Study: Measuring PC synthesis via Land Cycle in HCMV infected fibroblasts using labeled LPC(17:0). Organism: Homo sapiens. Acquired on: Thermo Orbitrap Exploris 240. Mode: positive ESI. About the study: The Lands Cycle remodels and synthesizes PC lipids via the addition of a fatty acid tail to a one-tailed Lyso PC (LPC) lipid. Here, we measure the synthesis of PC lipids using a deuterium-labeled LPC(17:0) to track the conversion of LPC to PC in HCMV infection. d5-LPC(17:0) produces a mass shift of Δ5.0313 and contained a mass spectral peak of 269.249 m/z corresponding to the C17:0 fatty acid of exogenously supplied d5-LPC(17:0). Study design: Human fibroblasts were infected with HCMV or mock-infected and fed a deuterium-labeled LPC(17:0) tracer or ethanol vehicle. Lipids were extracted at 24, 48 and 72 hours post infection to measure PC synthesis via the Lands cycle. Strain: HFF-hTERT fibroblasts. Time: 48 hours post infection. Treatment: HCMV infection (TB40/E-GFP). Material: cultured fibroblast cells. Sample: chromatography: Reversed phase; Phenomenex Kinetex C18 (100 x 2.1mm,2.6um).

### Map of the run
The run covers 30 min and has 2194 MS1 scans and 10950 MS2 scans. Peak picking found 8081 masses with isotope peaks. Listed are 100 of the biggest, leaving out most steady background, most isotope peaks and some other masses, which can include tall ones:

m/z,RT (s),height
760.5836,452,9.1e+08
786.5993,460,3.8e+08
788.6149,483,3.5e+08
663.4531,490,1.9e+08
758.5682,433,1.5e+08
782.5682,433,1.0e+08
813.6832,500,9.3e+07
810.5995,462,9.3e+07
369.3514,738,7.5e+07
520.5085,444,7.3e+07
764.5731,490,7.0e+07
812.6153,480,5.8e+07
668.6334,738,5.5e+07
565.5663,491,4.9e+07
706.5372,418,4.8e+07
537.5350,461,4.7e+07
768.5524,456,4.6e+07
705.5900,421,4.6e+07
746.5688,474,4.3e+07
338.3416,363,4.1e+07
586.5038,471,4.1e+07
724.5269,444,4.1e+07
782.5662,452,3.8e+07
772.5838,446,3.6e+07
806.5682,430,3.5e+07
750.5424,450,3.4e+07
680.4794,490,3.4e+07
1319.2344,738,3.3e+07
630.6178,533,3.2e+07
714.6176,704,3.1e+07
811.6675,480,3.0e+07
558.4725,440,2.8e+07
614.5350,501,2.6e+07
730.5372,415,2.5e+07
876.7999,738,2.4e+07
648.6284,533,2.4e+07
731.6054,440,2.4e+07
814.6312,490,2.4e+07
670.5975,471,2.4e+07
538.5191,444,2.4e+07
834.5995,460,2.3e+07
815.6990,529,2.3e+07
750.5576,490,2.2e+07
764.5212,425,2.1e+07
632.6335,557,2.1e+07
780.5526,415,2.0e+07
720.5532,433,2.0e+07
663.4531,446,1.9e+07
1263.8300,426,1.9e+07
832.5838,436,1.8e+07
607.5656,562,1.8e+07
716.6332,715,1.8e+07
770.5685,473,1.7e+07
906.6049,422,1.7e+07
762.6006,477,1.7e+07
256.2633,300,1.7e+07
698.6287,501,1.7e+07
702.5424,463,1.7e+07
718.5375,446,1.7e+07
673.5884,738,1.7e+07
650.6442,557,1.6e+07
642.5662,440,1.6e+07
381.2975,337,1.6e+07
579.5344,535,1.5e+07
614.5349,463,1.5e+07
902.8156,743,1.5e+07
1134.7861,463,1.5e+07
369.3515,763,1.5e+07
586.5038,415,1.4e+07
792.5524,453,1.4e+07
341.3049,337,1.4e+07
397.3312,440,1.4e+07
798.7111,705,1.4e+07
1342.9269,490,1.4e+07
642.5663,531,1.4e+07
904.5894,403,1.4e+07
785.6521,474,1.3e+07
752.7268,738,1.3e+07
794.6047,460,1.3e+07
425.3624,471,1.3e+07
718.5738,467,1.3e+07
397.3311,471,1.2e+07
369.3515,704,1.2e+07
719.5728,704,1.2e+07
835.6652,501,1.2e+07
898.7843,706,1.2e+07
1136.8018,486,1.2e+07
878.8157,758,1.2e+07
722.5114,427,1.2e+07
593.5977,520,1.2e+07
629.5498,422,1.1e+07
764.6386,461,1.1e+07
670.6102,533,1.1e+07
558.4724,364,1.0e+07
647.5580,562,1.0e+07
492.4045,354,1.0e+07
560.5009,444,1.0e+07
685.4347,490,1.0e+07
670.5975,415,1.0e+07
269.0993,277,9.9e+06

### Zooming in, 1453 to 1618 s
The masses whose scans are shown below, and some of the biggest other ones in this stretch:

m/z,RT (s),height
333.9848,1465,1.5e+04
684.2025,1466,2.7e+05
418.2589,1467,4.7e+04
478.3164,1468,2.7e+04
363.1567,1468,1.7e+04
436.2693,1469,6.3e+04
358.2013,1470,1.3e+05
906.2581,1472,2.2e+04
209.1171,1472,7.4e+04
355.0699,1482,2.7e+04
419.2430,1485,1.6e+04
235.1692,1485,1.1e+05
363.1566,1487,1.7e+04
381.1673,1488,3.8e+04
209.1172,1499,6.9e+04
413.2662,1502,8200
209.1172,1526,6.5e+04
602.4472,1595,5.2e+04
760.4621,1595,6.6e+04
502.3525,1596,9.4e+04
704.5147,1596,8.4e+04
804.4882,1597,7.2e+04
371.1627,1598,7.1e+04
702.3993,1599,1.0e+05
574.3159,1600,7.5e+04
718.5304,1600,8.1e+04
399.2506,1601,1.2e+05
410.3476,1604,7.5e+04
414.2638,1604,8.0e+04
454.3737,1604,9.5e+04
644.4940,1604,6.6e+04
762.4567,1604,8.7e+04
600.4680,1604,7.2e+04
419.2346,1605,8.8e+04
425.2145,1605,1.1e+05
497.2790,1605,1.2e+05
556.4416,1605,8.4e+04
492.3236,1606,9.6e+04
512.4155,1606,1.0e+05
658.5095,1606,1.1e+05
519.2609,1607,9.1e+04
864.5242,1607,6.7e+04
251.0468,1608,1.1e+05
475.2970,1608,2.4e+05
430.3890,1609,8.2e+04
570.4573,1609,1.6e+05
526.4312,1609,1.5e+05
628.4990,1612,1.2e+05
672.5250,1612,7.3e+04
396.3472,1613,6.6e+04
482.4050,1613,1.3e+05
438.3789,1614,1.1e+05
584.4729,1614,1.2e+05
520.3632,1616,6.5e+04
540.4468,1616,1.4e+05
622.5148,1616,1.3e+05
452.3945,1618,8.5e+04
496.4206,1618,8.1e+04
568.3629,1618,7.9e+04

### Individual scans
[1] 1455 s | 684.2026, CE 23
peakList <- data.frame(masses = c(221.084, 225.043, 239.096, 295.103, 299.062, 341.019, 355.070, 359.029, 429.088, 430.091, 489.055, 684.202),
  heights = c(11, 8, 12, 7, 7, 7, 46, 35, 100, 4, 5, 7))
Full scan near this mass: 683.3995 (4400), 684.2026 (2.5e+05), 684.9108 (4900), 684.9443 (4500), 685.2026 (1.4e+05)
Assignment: Likely siloxane background ion. Estimated probability 0.95.

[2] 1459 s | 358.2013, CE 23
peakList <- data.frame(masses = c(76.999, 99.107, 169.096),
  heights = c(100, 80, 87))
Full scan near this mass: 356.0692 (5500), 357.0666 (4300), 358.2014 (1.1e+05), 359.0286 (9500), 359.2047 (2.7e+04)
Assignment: Composition C21H28NO4+; not identified further. This scan alone may not settle the call. Some main peaks are unassigned, so the spectrum may be mixed.

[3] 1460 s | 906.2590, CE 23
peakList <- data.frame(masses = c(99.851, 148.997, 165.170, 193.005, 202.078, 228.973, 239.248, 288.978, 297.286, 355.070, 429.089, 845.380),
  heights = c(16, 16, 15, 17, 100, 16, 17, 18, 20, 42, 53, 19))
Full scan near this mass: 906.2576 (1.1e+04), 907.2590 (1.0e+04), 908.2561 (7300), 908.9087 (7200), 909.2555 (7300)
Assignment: Likely siloxane background ion. This scan alone may not settle the call. Estimated probability 0.93.

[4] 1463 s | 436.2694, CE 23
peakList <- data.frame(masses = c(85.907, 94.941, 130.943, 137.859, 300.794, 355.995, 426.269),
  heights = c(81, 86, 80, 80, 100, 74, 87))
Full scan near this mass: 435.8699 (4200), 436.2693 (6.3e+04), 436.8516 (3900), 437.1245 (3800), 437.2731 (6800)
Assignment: Ion formula probably C24H38NO6+. This ion alone may not settle the call. Some main peaks are unassigned, so the spectrum may be mixed.

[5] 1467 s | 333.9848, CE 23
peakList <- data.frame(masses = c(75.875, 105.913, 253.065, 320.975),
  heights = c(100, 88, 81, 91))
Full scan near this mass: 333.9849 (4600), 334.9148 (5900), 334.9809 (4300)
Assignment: Likely inorganic or metal-containing ion. Estimated probability 0.65.

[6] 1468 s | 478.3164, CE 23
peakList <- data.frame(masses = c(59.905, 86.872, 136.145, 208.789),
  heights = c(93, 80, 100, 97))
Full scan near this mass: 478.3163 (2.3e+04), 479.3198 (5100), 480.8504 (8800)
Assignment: Ion formula probably C27H44NO6+. This scan alone may not settle the call. Some main peaks are unassigned, so the spectrum may be mixed.

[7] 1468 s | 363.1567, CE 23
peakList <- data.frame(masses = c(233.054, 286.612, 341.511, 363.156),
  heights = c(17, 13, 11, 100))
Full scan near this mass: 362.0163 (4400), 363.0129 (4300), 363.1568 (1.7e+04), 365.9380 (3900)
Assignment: Ion formula probably C21H24NaO4+. This ion alone may not settle the call.

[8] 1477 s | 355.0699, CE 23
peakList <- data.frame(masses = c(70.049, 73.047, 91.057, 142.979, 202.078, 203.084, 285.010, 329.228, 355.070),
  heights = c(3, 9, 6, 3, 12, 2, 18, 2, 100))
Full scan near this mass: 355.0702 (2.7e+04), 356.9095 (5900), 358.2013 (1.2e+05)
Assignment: Likely siloxane background ion. Estimated probability 0.95.

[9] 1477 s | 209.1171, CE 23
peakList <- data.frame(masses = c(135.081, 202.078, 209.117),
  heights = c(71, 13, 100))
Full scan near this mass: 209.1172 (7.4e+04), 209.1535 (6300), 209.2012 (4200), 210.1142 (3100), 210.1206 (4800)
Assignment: Composition C12H17O3+; not identified further. Estimated probability 0.93.
Chance of each structure for C12H16O3 [M+H]+: ethyl 2-(4-methoxyphenyl)propanoate, CCOC(=O)C(C)c1ccc(OC)cc1: 0.12 | none of these: 0.88
Peak assignments: 209.117 C12H17O3+ (precursor) | 135.081 C9H11O+ loss of C3H6O2

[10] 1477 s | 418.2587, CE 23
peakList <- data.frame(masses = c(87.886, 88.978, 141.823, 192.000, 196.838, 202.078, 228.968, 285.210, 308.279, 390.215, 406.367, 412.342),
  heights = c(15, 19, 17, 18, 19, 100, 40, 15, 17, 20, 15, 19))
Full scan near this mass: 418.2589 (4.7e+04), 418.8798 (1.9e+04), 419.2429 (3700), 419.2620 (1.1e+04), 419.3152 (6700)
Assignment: Ion formula probably C24H36NO5+. This ion alone may not settle the call. Some main peaks are unassigned, so the spectrum may be mixed.

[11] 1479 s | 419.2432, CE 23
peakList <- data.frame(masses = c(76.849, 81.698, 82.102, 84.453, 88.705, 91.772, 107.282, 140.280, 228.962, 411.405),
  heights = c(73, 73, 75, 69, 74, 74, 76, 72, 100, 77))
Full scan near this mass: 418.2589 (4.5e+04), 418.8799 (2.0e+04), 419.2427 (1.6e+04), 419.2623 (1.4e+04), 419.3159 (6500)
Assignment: Ion formula probably C24H35O6+. This ion alone may not settle the call. Some main peaks are unassigned, so the spectrum may be mixed. The spectrum may be mixed.

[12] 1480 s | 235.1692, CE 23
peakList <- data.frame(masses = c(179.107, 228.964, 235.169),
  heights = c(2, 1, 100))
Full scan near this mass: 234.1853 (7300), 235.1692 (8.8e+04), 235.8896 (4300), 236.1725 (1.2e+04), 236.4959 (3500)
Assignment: C15H23O2+; most likely C15H22O2 as [M+H]+. No structure assigned. This scan alone may not settle the call. Estimated probability 0.79.
Chance of each structure for C15H22O2 [M+H]+: 3,5-Ditert-butyl-4-hydroxybenzaldehyde, CC(C)(C)c1cc(C=O)cc(C(C)(C)C)c1O: 0.21 | none of these: 0.79
Peak assignments: 235.169 C15H23O2+ (precursor) | 179.107 C11H15O2+ loss of C4H8

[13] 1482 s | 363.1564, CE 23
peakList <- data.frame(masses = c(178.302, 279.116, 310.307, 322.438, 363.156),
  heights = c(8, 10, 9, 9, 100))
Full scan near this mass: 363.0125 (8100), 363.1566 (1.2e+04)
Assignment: Ion formula probably C21H24NaO4+. This ion alone may not settle the call.

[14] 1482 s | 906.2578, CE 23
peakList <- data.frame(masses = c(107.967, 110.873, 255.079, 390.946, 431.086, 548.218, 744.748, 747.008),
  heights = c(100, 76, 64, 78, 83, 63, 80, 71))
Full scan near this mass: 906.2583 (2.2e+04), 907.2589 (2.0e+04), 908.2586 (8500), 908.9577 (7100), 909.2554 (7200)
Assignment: Likely siloxane background ion. This scan alone may not settle the call. Estimated probability 0.93.

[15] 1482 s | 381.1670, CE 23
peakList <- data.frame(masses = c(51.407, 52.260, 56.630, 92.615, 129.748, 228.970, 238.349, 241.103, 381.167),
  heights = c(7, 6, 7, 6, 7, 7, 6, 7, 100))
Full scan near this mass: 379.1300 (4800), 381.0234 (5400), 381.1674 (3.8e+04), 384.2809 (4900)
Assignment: Ion formula probably C21H26NaO5+. This ion alone may not settle the call.

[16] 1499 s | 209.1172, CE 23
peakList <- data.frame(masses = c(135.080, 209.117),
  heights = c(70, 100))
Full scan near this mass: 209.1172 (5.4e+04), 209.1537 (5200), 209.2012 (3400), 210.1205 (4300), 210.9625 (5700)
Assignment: Composition C12H17O3+; not identified further. Estimated probability 0.91.
Chance of each structure for C12H16O3 [M+H]+: ethyl 2-(4-methoxyphenyl)propanoate, CCOC(=O)C(C)c1ccc(OC)cc1: 0.10 | none of these: 0.90
Peak assignments: 209.117 C12H17O3+ (precursor) | 135.080 C9H11O+ loss of C3H6O2

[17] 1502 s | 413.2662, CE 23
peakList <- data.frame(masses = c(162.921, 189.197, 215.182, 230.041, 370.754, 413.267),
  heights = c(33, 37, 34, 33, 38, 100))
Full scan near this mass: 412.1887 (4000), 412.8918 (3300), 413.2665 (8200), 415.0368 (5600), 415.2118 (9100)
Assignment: Ion formula probably C24H38NaO4+. Some main peaks are unassigned, so the spectrum may be mixed.

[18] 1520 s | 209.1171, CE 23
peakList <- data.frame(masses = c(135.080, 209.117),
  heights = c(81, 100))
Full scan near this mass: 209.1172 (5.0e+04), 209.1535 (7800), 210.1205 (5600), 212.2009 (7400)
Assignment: Composition C12H17O3+; not identified further. Estimated probability 0.98.
Peak assignments: 209.117 C12H17O3+ (precursor) | 135.080 C9H11O+ loss of C3H6O2

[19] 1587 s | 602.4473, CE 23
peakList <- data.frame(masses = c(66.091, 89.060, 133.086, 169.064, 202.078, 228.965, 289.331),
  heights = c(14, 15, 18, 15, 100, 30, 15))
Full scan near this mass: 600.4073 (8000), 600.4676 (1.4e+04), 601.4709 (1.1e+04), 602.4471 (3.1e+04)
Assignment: No formula scored well. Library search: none.

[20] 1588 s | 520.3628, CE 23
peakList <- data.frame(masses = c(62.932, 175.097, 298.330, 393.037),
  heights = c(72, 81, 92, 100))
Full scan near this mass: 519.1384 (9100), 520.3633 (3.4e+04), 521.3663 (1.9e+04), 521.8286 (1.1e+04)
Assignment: Ion formula probably C30H50NO6+.

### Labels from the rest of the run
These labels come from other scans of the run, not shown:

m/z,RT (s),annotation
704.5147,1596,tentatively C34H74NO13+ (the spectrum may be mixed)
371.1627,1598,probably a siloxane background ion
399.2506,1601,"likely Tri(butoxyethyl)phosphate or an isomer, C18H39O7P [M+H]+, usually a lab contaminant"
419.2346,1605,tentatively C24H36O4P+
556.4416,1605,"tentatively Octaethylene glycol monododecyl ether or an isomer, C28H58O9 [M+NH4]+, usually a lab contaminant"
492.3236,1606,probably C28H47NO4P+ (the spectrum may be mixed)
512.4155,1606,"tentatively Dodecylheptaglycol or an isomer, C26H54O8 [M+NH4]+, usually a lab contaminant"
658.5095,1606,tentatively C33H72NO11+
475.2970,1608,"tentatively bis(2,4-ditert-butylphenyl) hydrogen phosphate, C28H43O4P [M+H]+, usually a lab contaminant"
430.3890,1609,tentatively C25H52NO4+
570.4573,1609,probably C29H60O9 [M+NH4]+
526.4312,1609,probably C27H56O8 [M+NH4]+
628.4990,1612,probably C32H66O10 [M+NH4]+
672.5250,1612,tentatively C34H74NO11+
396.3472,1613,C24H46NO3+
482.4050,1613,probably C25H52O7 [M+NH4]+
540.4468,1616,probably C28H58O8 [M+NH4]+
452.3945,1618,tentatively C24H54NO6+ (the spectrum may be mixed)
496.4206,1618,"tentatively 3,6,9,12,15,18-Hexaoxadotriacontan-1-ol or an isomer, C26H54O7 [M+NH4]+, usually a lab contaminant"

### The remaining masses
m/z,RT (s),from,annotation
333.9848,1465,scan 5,probably an inorganic or metal-containing ion
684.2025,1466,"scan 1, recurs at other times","probably a siloxane background ion (perhaps background, or a peak's tail)"
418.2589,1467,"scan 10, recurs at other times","tentatively C24H36NO5+ (the spectrum may be mixed) (perhaps background, or a peak's tail)"
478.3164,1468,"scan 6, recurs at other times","tentatively C27H44NO6+ (the spectrum may be mixed) (perhaps background, or a peak's tail)"
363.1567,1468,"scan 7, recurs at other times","tentatively C21H24NaO4+ (perhaps background, or a peak's tail)"
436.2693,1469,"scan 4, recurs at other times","tentatively C24H38NO6+ (the spectrum may be mixed) (perhaps background, or a peak's tail)"
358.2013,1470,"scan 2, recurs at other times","probably C21H28NO4+ (the spectrum may be mixed) (perhaps background, or a peak's tail)"
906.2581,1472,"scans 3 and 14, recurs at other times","probably a siloxane background ion (perhaps background, or a peak's tail)"
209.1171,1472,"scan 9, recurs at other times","C12H17O3+ (perhaps background, or a peak's tail)"
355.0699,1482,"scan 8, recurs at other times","probably a siloxane background ion (perhaps background, or a peak's tail)"
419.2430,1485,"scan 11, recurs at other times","tentatively C24H35O6+ (the spectrum may be mixed) (perhaps background, or a peak's tail)"
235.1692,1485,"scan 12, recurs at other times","probably C15H22O2 [M+H]+ (perhaps background, or a peak's tail)"
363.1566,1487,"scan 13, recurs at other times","tentatively C21H24NaO4+ (perhaps background, or a peak's tail)"
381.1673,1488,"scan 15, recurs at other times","tentatively C21H26NaO5+ (perhaps background, or a peak's tail)"
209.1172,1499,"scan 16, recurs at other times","C12H17O3+ (perhaps background, or a peak's tail)"
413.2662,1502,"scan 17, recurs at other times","tentatively C24H38NaO4+ (the spectrum may be mixed) (perhaps background, or a peak's tail)"
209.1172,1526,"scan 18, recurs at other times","C12H17O3+ (perhaps background, or a peak's tail)"
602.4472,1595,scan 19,unknown
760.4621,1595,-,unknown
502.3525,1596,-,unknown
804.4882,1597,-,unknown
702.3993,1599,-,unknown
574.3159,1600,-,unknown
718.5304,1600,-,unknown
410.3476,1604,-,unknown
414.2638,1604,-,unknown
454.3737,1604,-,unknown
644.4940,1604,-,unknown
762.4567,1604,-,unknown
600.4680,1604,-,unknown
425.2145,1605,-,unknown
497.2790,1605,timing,"probably [M+Na]+ of the molecule that gives 475.2970 (C28H43O4P), usually a lab contaminant"
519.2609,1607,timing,"probably [M+2Na-H]+ of the molecule that gives 475.2970 (C28H43O4P), usually a lab contaminant"
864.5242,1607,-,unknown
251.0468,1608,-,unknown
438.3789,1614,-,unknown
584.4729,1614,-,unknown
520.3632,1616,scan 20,tentatively C30H50NO6+
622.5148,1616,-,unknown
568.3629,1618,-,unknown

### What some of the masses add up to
- At 1608 s, 3 masses probably come from one molecule, tentatively bis(2,4-ditert-butylphenyl) hydrogen phosphate (C28H43O4P), usually a lab contaminant: 475.2970 [M+H]+, 497.2790 [M+Na]+ and 519.2609 [M+2Na-H]+.